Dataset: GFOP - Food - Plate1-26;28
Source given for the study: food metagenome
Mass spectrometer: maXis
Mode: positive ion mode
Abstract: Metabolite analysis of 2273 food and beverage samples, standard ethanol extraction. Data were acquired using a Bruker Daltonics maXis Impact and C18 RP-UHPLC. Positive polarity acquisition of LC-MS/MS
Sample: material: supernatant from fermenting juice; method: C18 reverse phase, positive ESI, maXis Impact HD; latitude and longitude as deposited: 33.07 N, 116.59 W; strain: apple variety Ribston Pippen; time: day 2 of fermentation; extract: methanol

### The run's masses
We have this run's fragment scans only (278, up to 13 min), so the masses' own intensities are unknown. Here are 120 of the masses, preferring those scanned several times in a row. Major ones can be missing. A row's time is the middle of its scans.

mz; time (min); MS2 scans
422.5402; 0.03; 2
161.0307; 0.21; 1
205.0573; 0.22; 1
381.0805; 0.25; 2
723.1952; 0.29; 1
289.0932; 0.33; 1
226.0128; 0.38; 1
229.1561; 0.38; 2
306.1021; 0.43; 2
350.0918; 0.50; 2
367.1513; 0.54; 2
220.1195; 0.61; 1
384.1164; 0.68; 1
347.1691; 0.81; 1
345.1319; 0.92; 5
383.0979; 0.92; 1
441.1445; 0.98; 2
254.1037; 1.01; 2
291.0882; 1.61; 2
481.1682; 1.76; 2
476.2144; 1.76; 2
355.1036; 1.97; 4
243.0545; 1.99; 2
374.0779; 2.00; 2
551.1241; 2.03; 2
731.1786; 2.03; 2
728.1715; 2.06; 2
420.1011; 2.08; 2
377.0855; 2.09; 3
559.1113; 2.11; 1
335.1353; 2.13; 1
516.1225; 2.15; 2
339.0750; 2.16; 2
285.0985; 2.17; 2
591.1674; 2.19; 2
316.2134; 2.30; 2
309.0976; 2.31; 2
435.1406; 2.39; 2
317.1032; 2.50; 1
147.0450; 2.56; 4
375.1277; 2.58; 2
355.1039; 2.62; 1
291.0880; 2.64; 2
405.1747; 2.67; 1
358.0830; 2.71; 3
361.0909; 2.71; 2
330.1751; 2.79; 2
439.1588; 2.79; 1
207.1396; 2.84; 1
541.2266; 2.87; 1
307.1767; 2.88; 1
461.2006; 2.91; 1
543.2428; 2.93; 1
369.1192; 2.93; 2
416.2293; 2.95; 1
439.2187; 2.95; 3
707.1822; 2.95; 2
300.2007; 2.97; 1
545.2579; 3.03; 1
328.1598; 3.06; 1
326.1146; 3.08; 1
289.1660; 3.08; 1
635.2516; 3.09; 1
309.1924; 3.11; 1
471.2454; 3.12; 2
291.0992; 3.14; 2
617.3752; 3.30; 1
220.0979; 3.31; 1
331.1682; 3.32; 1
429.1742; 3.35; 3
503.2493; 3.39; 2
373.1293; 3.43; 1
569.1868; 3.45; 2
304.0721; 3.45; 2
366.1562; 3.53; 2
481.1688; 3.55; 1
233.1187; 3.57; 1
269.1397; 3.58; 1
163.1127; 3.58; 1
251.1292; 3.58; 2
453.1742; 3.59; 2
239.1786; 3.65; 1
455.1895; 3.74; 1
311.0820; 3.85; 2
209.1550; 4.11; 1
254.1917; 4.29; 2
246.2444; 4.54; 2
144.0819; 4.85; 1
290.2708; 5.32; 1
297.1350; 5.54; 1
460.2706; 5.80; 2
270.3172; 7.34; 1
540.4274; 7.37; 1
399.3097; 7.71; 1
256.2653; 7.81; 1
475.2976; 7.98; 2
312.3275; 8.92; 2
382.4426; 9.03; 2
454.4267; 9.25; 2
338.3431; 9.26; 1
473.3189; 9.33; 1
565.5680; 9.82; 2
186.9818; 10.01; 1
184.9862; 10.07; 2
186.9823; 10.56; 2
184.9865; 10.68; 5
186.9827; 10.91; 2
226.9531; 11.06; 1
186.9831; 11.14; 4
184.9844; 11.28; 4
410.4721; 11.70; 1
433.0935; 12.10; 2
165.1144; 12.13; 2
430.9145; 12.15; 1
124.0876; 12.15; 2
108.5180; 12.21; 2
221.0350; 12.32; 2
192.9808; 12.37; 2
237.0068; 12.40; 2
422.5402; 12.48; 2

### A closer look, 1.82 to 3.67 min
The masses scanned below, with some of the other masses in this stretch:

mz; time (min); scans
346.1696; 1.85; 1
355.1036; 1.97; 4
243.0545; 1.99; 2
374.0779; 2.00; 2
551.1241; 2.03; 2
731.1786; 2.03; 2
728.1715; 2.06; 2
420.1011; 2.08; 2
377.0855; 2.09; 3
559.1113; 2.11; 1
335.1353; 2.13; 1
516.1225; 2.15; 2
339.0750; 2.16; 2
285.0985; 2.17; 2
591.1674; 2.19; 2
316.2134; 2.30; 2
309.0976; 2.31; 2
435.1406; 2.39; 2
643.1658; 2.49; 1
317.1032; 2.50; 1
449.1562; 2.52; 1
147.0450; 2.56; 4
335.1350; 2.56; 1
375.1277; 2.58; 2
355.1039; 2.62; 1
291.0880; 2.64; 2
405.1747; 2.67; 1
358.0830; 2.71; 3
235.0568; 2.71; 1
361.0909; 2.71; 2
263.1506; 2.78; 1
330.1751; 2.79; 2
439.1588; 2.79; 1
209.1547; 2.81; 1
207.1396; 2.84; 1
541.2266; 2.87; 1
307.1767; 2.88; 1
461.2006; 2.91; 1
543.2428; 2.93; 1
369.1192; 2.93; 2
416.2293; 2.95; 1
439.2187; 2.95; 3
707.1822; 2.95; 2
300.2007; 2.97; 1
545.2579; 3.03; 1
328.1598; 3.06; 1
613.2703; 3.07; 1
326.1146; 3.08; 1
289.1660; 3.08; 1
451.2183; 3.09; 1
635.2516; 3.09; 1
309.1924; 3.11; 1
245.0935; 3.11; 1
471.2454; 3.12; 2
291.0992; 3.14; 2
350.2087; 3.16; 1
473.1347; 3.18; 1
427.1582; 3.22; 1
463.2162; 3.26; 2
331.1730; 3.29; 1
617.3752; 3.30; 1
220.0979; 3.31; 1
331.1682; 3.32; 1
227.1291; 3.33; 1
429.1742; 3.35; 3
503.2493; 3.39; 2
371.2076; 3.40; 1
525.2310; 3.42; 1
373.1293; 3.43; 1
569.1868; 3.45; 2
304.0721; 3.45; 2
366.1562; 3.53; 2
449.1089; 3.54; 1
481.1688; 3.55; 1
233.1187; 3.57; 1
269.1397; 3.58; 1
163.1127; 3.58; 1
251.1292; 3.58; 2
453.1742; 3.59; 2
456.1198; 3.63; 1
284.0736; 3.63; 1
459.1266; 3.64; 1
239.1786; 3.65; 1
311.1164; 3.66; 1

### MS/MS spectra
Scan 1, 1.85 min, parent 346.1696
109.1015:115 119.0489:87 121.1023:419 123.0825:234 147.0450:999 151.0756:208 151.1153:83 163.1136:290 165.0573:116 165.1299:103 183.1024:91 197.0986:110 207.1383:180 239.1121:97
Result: Ranked ion formulas (unconfirmed): C16H28NO5S+, score 0.55. The first would be C16H27NO5S as [M+H]+. Under C16H28NO5S+: assigned product ions: 239.1121 C13H19O2S+, 207.1383 C13H19O2+, 183.1024 C10H15O3+, 165.0573 C6H13O3S+, 163.1136 C11H15O+, 151.0756 C9H11O2+, 147.0450 C9H7O2+, 123.0825 C8H11O+, 121.1023 C9H13+, 119.0489 C8H7O+, 109.1015 C8H13+.

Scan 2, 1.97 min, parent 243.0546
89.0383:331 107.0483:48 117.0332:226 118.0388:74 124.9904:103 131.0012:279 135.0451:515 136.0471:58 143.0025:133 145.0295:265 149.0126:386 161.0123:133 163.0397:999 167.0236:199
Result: Likely calcium adduct ion: CaC7H13N3O4+. Confidence 0.68.

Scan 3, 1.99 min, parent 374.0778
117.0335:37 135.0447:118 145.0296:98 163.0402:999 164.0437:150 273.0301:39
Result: Unknown.

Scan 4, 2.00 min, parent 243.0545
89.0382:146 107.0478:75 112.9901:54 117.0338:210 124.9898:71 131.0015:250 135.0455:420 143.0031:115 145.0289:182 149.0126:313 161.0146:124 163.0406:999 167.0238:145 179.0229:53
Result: Likely calcium adduct ion: CaC7H13N3O4+. Confidence 0.68.

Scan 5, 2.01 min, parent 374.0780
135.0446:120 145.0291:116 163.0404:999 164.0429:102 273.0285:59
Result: Ranked ion formulas (unconfirmed): C13H17N3O8P+, score 0.10.

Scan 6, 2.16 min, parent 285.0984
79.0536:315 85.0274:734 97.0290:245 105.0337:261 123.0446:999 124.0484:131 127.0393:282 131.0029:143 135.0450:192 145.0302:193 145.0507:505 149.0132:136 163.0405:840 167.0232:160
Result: Likely Benzoyl-beta-D-glucoside, O=C(OC1OC(CO)C(O)C(O)C1O)c1ccccc1 or a close isomer (C13H16O7, [M+H]+). Confidence 0.73.
Peaks:
163.0405 = C9H7O3+
145.0507 = C6H9O4+
145.0302 = C9H5O2+
135.0450 = C8H7O2+
127.0393 = C6H7O3+
123.0446 = C7H7O2+
105.0337 = C7H5O+
97.0290 = C5H5O2+
85.0274 = C4H5O2+
79.0536 = C6H7+

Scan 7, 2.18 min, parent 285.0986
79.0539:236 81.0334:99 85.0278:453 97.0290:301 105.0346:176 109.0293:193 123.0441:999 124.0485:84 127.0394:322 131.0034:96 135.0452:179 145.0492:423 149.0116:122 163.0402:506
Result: Likely Benzoyl-beta-D-glucoside, O=C(OC1OC(CO)C(O)C(O)C1O)c1ccccc1 or a close isomer (C13H16O7, [M+H]+). Confidence 0.74.
Peaks:
163.0402 = C9H7O3+
145.0492 = C6H9O4+
135.0452 = C8H7O2+
127.0394 = C6H7O3+
123.0441 = C7H7O2+
109.0293 = C6H5O2+
105.0346 = C7H5O+
97.0290 = C5H5O2+
85.0278 = C4H5O2+
81.0334 = C5H5O+
79.0539 = C6H7+

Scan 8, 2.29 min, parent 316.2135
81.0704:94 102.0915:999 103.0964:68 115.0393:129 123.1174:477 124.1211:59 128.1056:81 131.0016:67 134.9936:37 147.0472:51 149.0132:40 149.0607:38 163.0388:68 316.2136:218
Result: Ion C16H30NO5+, likely [M+H]+ of C16H29NO5; structure open. Confidence 0.88. Likely class: Fatty Acyls.
Peaks:
316.2136 = C16H30NO5+ precursor
163.0388 = C9H7O3+
123.1174 = C9H15+
115.0393 = C5H7O3+
102.0915 = C5H12NO+
81.0704 = C6H9+
Ranked candidates for C16H29NO5 [M+H]+:
COC(=O)CCC(=O)OCCN1C(C)(C)CC(O)CC1(C)C (11%)
CC1(C)CC(OC(=O)CCCC(=O)O)CC(C)(C)N1CCO (in silico) (3%)
COC(=O)CCC(=O)OC1CC(C)(C)N(CCO)C(C)(C)C1 (in silico) (3%)
something else (83%)

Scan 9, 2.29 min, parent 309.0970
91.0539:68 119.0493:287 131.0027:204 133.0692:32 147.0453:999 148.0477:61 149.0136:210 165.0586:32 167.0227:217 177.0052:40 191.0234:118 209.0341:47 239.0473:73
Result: Ion formula probably C15H17O7+. Confidence 0.78. Likely class: Cinnamic acids and derivatives.
Peaks:
147.0453 = C9H7O2+
119.0493 = C8H7O+
91.0539 = C7H7+

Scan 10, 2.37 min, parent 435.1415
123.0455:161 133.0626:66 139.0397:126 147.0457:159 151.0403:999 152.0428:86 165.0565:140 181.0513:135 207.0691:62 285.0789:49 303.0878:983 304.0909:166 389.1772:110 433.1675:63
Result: Ranked ion formulas (unconfirmed): C20H23N2O9+, score 0.14.

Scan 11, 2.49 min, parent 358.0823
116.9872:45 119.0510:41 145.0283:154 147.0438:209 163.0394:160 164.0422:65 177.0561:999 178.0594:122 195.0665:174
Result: Ranked ion formulas (unconfirmed): C14H17ClN3O6+, score 0.10.

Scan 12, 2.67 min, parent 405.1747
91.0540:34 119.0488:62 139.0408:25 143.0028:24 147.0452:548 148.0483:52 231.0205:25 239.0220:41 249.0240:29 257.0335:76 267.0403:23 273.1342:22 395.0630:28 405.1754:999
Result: Ion formula probably C16H30NaO10+. Confidence 0.58.
Peaks:
405.1754 = C16H30NaO10+ precursor
249.0240 = C6H10NaO9+
147.0452 = C9H7O2+
139.0408 = C7H7O3+
91.0540 = C7H7+

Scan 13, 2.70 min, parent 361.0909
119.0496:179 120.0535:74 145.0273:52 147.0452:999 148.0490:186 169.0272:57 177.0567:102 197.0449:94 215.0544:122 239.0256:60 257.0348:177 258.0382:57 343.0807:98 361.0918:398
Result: [M+Na]+ of C16H18O8, probably O=C(C=Cc1ccc(O)cc1)OC1CC(O)(C(=O)O)CC(O)C1O. Confidence 0.72.
Peaks:
361.0918 = C16H18NaO8+ precursor
343.0807 = C16H16NaO7+ (loss of H2O)
197.0449 = C9H9O5+
177.0567 = C10H9O3+
169.0272 = C9H6NaO2+
147.0452 = C9H7O2+ coumaroyl acylium
145.0273 = C7H6NaO2+
119.0496 = C8H7O+ (*C=Cc1ccc(O)cc1)
Ranked candidates for C16H18O8 [M+Na]+:
O=C(C=Cc1ccc(O)cc1)OC1CC(O)(C(=O)O)CC(O)C1O (72%)
4-P-Coumaroylquinic acid, O=C(C=Cc1ccc(O)cc1)OC1C(O)CC(O)(C(=O)O)CC1O (4%)
something else (24%)

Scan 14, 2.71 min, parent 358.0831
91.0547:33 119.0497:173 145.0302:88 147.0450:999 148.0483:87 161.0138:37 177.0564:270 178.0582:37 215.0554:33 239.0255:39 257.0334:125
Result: No confident match or formula.

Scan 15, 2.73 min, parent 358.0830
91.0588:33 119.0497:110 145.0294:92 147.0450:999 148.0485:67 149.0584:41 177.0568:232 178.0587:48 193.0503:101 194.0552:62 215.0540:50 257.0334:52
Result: Ranked ion formulas (unconfirmed): C15H15F3N3O2S+, score 0.73. The first would be C15H14F3N3O2S as [M+H]+. Under C15H15F3N3O2S+: assigned product ions: 149.0584 C7H8F3+, 147.0450 C9H7O2+.

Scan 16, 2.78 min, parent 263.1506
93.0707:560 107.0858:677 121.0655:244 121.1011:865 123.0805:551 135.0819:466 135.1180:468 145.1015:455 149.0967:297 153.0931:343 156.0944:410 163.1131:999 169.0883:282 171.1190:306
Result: Ranked ion formulas (unconfirmed): C12H23O6+, score 0.66; C13H19N4O2+, score 0.19. The first would be C12H22O6 as [M+H]+. Under C12H23O6+: fragments: 169.0883 C9H13O3+, 163.1131 C11H15O+, 153.0931 C9H13O2+, 149.0967 C10H13O+, 145.1015 C11H13+, 135.1180 C10H15+, 135.0819 C9H11O+, 123.0805 C8H11O+, 121.1011 C9H13+, 121.0655 C8H9O+, 107.0858 C8H11+, 93.0707 C7H9+.

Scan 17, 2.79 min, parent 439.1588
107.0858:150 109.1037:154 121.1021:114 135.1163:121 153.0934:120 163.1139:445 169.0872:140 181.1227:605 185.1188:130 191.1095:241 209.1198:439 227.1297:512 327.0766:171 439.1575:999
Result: Small ions: 121.1021 C9H13+.

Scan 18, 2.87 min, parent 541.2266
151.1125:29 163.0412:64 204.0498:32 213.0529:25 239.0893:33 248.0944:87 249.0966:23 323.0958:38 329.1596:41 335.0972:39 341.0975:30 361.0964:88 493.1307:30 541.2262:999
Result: Ion formula C24H38NaO12+; adduct and structure open. A better scan would help confirm this.

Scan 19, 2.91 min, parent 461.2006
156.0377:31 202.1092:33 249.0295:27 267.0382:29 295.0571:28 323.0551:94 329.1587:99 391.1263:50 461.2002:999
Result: Ion formula C19H34NaO11+; adduct and structure open. This ion alone may not settle the call.

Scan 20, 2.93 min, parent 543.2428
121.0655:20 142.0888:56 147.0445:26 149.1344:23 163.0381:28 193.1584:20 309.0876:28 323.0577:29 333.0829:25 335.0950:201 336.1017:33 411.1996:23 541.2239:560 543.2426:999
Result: Ion C24H40NaO12+, likely [M+Na]+ of C24H40O12; structure open.

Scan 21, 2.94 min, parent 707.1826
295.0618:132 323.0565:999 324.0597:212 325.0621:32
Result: Ion formula probably C32H35O18+. Confidence 0.80.
Peaks:
323.0565 = C18H11O6+
295.0618 = C17H11O5+

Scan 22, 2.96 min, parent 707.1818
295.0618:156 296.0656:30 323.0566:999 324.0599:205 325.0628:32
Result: Ion formula probably C32H35O18+. Confidence 0.80.
Peaks:
323.0566 = C18H11O6+
295.0618 = C17H11O5+

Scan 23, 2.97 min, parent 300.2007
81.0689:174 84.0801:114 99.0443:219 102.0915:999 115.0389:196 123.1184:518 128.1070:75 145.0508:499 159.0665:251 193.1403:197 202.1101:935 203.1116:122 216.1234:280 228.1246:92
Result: Likely magnesium adduct ion: MgC12H31NO4Na+. Confidence 0.56.

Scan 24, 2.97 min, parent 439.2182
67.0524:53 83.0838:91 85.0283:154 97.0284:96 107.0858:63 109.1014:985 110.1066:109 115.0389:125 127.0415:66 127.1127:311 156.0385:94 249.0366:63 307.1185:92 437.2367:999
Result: Ion formula probably C19H35O11+. Confidence 0.67.
Peaks:
307.1185 = C16H19O6+
127.1127 = C8H15O+
115.0389 = C5H7O3+
109.1014 = C8H13+
107.0858 = C8H11+
97.0284 = C5H5O2+
85.0283 = C4H5O2+

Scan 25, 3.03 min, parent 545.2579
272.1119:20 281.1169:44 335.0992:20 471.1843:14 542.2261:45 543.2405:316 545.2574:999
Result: Ion formula probably C24H42NaO12+.

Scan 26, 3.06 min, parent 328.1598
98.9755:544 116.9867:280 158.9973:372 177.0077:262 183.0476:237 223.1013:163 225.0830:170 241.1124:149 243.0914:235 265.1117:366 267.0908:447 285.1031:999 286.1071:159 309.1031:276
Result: Not annotated.

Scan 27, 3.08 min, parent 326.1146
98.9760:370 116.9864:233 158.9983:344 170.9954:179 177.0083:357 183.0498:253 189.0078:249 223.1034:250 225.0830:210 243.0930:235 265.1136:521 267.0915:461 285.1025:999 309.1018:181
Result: Not annotated.

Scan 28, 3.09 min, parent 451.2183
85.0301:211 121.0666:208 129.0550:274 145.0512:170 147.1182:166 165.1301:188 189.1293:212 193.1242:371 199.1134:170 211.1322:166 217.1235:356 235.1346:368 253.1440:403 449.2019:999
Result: Ion C20H35O11+, likely [M+H]+ of C20H34O11; structure open. Confidence 0.87.
Peaks:
253.1440 = C14H21O4+
235.1346 = C14H19O3+
217.1235 = C14H17O2+
211.1322 = C12H19O3+
199.1134 = C14H15O+
193.1242 = C12H17O2+
189.1293 = C13H17O+
147.1182 = C11H15+
145.0512 = C6H9O4+
129.0550 = C6H9O3+
121.0666 = C8H9O+
85.0301 = C4H5O2+
Ranked candidates for C20H34O11 [M+H]+:
CC(CC=CCC(C)C(CC(=O)O)OC1OC(CO)C(O)C(O)C1O)C(O)CC(=O)O (22%)
something else (78%)

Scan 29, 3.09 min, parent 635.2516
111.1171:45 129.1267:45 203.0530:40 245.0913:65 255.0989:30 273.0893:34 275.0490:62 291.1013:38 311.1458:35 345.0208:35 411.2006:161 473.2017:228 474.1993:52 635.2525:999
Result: Ion C26H44NaO16+, likely [M+Na]+ of C26H44O16; structure open. This ion alone may not settle the call. Confidence 0.88.
Peaks:
635.2525 = C26H44NaO16+ precursor
473.2017 = C20H34NaO11+
203.0530 = C6H12NaO6+
129.1267 = C8H17O+
111.1171 = C8H15+

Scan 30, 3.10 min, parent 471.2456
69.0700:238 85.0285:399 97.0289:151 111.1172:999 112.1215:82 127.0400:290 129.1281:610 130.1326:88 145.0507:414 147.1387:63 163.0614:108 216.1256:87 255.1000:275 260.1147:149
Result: [M+H]+ of C20H38O12; a weak lead is CC(C)CCC(O)CCOC1OC(CO)C(O)C(O)C1OC1OC(CO)C(O)C(O)C1O or something close to it. Confidence 0.68.
Peaks:
163.0614 = C6H11O5+
147.1387 = C8H19O2+
145.0507 = C6H9O4+
129.1281 = C8H17O+
127.0400 = C6H7O3+
111.1172 = C8H15+
97.0289 = C5H5O2+
85.0285 = C4H5O2+
69.0700 = C5H9+

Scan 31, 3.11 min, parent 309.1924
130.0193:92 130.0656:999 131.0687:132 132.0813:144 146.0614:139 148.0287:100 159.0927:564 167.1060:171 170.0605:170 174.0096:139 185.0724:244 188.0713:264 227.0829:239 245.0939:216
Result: Ion formula probably C14H29O7+. A better scan would help confirm this. Some main peaks are unassigned, so the spectrum may be mixed.

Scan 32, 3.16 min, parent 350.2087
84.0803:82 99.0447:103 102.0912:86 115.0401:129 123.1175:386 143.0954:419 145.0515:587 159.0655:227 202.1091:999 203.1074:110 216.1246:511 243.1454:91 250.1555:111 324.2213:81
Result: Ion C18H28N3O4+, likely [M+H]+ of C18H27N3O4; structure open. A better scan would help confirm this. Confidence 0.74.
Peaks:
250.1555 = C13H20N3O2+
216.1246 = C10H18NO4+
203.1074 = C13H15O2+
202.1091 = C9H16NO4+
159.0655 = C7H11O4+
145.0515 = C6H9O4+
123.1175 = C9H15+
115.0401 = C5H7O3+
102.0912 = C5H12NO+
99.0447 = C5H7O2+
84.0803 = C5H10N+

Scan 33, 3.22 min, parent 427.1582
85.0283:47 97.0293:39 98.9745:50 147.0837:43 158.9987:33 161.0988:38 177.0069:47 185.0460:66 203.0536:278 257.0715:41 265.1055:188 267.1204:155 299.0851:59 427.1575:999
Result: Ion C18H28NaO10+, likely [M+Na]+ of C18H28O10; structure open. Confidence 0.81.
Peaks:
427.1575 = C18H28NaO10+ precursor
267.1204 = C12H20NaO5+
265.1055 = C12H18NaO5+
203.0536 = C6H12NaO6+
185.0460 = C8H9O5+
97.0293 = C5H5O2+
85.0283 = C4H5O2+

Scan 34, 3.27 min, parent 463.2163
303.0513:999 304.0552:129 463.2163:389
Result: Ion formula C19H36NaO11+; adduct and structure open. A better scan would help confirm this. Some main peaks are unassigned, so the spectrum may be mixed.

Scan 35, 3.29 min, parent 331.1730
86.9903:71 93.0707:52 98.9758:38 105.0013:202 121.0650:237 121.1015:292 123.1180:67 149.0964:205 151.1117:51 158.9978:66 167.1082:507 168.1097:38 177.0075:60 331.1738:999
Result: Ion formula probably C14H28NaO7+. This ion alone may not settle the call. Confidence 0.72.
Peaks:
331.1738 = C14H28NaO7+ precursor
167.1082 = C10H15O2+
151.1117 = C10H15O+
149.0964 = C10H13O+
123.1180 = C9H15+
121.1015 = C9H13+
121.0650 = C8H9O+
93.0707 = C7H9+

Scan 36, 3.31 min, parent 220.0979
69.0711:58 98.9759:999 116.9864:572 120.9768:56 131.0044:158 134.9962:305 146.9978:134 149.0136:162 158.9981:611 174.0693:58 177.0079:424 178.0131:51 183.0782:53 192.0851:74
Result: Likely calcium adduct ion: CaC6H18N3O3+. Confidence 0.66.

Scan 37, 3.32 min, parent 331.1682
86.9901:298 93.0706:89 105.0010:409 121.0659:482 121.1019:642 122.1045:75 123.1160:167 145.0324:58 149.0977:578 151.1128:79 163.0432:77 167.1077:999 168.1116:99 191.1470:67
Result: Small ions: 121.1019 C9H13+, 93.0706 C7H9+.

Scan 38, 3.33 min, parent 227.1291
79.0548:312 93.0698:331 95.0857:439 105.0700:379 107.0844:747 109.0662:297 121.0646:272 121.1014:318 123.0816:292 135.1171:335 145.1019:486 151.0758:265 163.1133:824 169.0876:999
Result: Ion C12H19O4+, likely [M+H]+ of C12H18O4; structure open. Confidence 0.88.
Peaks:
169.0876 = C9H13O3+ (loss of C3H6O)
163.1133 = C11H15O+ (loss of CH2O2 + H2O)
151.0758 = C9H11O2+ (loss of C3H8O2)
145.1019 = C11H13+
135.1171 = C10H15+ (loss of C2H4O4)
123.0816 = C8H11O+
121.1014 = C9H13+
121.0646 = C8H9O+
109.0662 = C7H9O+
105.0700 = C8H9+
95.0857 = C7H11+
93.0698 = C7H9+
79.0548 = C6H7+

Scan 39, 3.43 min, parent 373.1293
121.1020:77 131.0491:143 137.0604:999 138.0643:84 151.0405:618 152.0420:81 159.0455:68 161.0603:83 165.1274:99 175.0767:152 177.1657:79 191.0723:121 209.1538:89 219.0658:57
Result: Ion C20H21O7+, likely [M+H]+ of C20H20O7; structure open. Confidence 0.77.
Peaks:
219.0658 = C12H11O4+
191.0723 = C11H11O3+
175.0767 = C11H11O2+
161.0603 = C10H9O2+
159.0455 = C10H7O2+
151.0405 = C8H7O3+
137.0604 = C8H9O2+
131.0491 = C9H7O+
121.1020 = C9H13+
Ranked candidates for C20H20O7 [M+H]+:
COc1cc(C2OC(=O)C3C(c4ccc(O)c(OC)c4)OCC23)ccc1O (8%)
COc1cc(CC2C(=O)OCC2C(=O)c2ccc(O)c(OC)c2)ccc1O (5%)
COc1cc(C2OCC3(O)C(c4ccc5c(c4)OCO5)OCC23)ccc1O (5%)
something else (82%)

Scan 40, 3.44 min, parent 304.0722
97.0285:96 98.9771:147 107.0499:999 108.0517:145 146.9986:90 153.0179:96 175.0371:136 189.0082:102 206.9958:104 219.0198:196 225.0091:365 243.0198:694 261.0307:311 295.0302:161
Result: Likely calcium adduct ion: CaC10H18NO7+. Confidence 0.62.

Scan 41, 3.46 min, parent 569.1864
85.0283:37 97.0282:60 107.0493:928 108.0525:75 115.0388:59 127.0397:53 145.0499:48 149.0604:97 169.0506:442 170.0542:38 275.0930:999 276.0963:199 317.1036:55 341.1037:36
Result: Ion C26H33O14+, likely [M+H]+ of C26H32O14; structure open. Confidence 1.00.
Peaks:
317.1036 = C17H17O6+
275.0930 = C15H15O5+
169.0506 = C8H9O4+
149.0604 = C9H9O2+
145.0499 = C6H9O4+
127.0397 = C6H7O3+
115.0388 = C5H7O3+
107.0493 = C7H7O+
97.0282 = C5H5O2+

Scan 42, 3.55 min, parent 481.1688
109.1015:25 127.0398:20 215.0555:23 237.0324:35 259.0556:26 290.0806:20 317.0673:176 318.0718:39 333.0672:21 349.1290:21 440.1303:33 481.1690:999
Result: Ranked ion formulas (unconfirmed): C18H29N2O13+, score 0.15.

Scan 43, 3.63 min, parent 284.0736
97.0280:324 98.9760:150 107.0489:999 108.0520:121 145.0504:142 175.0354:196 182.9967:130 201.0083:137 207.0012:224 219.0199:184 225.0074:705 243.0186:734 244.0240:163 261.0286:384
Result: Reads as metal adduct ion. Confidence 0.55.

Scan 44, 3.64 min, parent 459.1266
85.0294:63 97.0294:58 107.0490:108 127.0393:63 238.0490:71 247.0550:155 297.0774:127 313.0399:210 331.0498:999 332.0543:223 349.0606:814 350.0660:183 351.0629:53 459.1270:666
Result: Ion formula C21H24NaO10+; adduct and structure open. Some main peaks are unassigned, so the spectrum may be mixed.

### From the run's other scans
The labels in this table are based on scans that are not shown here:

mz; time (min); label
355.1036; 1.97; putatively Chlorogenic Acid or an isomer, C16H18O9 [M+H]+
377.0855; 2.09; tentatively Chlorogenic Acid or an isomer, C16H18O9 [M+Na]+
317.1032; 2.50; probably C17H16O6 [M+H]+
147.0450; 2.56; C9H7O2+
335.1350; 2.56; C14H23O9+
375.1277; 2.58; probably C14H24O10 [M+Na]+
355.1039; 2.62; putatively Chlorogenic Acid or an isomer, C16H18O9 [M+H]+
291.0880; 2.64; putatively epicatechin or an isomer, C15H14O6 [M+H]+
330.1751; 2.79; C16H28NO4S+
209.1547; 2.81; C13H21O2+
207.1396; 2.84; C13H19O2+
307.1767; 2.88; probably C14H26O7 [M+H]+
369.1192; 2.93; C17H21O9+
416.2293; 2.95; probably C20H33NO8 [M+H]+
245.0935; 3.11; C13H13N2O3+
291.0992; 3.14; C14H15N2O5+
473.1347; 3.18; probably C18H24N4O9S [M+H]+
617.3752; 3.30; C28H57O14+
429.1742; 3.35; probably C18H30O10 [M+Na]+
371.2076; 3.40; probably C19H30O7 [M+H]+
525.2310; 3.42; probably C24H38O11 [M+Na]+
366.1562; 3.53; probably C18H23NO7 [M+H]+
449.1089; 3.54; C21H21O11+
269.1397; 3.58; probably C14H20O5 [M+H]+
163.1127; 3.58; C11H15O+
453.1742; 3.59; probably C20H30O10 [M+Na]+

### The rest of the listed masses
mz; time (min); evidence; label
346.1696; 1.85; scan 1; unknown
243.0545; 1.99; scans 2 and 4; probably a calcium adduct ion
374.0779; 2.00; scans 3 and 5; unknown
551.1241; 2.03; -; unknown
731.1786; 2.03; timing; probably [2M+Na]+ of the molecule that gives 355.1036 (putatively Chlorogenic Acid or an isomer)
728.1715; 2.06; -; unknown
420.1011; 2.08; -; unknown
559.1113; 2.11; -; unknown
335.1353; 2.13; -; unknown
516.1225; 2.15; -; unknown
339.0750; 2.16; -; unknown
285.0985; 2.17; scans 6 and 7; likely Benzoyl-beta-D-glucoside or an isomer, C13H16O7 [M+H]+
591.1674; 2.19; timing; probably [2M+Na]+ of the molecule that gives 285.0985 (likely Benzoyl-beta-D-glucoside or an isomer)
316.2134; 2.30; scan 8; probably C16H29NO5 [M+H]+
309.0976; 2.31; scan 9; tentatively C15H17O7+
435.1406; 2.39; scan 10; unknown
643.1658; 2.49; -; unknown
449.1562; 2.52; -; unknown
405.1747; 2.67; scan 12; tentatively C16H30NaO10+
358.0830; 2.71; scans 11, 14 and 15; unknown
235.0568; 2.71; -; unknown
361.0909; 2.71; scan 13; likely O=C(C=Cc1ccc(O)cc1)OC1CC(O)(C(=O)O)CC(O)C1O, C16H18O8 [M+Na]+
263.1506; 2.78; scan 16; unknown
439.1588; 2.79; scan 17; unknown
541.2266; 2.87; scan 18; probably C24H38NaO12+
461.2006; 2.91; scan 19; probably C19H34NaO11+
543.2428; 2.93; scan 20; probably C24H40O12 [M+Na]+
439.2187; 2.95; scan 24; tentatively C19H35O11+
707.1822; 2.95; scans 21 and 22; tentatively C32H35O18+
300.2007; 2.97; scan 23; probably a magnesium adduct ion
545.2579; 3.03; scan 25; tentatively C24H42NaO12+
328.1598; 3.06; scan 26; unknown
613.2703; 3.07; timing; probably [M+H]+ of the molecule that gives 635.2516 (C26H44O16)
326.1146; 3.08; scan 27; unknown
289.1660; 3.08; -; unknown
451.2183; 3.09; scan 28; probably C20H34O11 [M+H]+
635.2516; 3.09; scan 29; probably C26H44O16 [M+Na]+
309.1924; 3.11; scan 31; tentatively C14H29O7+ (the spectrum may be mixed)
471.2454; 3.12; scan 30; tentatively CC(C)CCC(O)CCOC1OC(CO)C(O)C(O)C1OC1OC(CO)C(O)C(O)C1O or an isomer, C20H38O12 [M+H]+
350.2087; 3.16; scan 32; probably C18H27N3O4 [M+H]+
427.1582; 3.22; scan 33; probably C18H28O10 [M+Na]+
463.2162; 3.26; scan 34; probably C19H36NaO11+ (the spectrum may be mixed)
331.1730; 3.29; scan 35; tentatively C14H28NaO7+
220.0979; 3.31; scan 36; probably a calcium adduct ion
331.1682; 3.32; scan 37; unknown
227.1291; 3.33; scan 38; probably C12H18O4 [M+H]+
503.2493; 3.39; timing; probably [M+H]+ of the molecule that gives 525.2310 (C24H38O11)
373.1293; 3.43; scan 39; probably C20H20O7 [M+H]+
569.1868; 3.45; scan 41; probably C26H32O14 [M+H]+
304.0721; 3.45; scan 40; probably a calcium adduct ion
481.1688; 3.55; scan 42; unknown
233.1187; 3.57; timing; probably [M+H-2H2O]+ of the molecule that gives 269.1397 (C14H20O5)
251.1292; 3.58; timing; probably [M+H-H2O]+ of the molecule that gives 269.1397 (C14H20O5)
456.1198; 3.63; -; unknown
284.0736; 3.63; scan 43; probably a metal adduct ion
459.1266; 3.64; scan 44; probably C21H24NaO10+ (the spectrum may be mixed)
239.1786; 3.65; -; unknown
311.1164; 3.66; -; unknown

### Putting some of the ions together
- At 1.97 min, 2 masses probably come from one molecule, putatively Chlorogenic Acid or an isomer (C16H18O9): 355.1036 [M+H]+ and 731.1786 [2M+Na]+.
- At 2.17 min, 2 masses probably come from one molecule, likely Benzoyl-beta-D-glucoside or an isomer (C13H16O7): 285.0985 [M+H]+ and 591.1674 [2M+Na]+.
- At 3.09 min, 2 masses probably come from one molecule, C26H44O16: 635.2516 [M+Na]+ and 613.2703 [M+H]+.
- At 3.42 min, 2 masses probably come from one molecule, C24H38O11: 525.2310 [M+Na]+ and 503.2493 [M+H]+.
- At 3.58 min, 3 masses probably come from one molecule, C14H20O5: 269.1397 [M+H]+, 251.1292 [M+H-H2O]+ and 233.1187 [M+H-2H2O]+.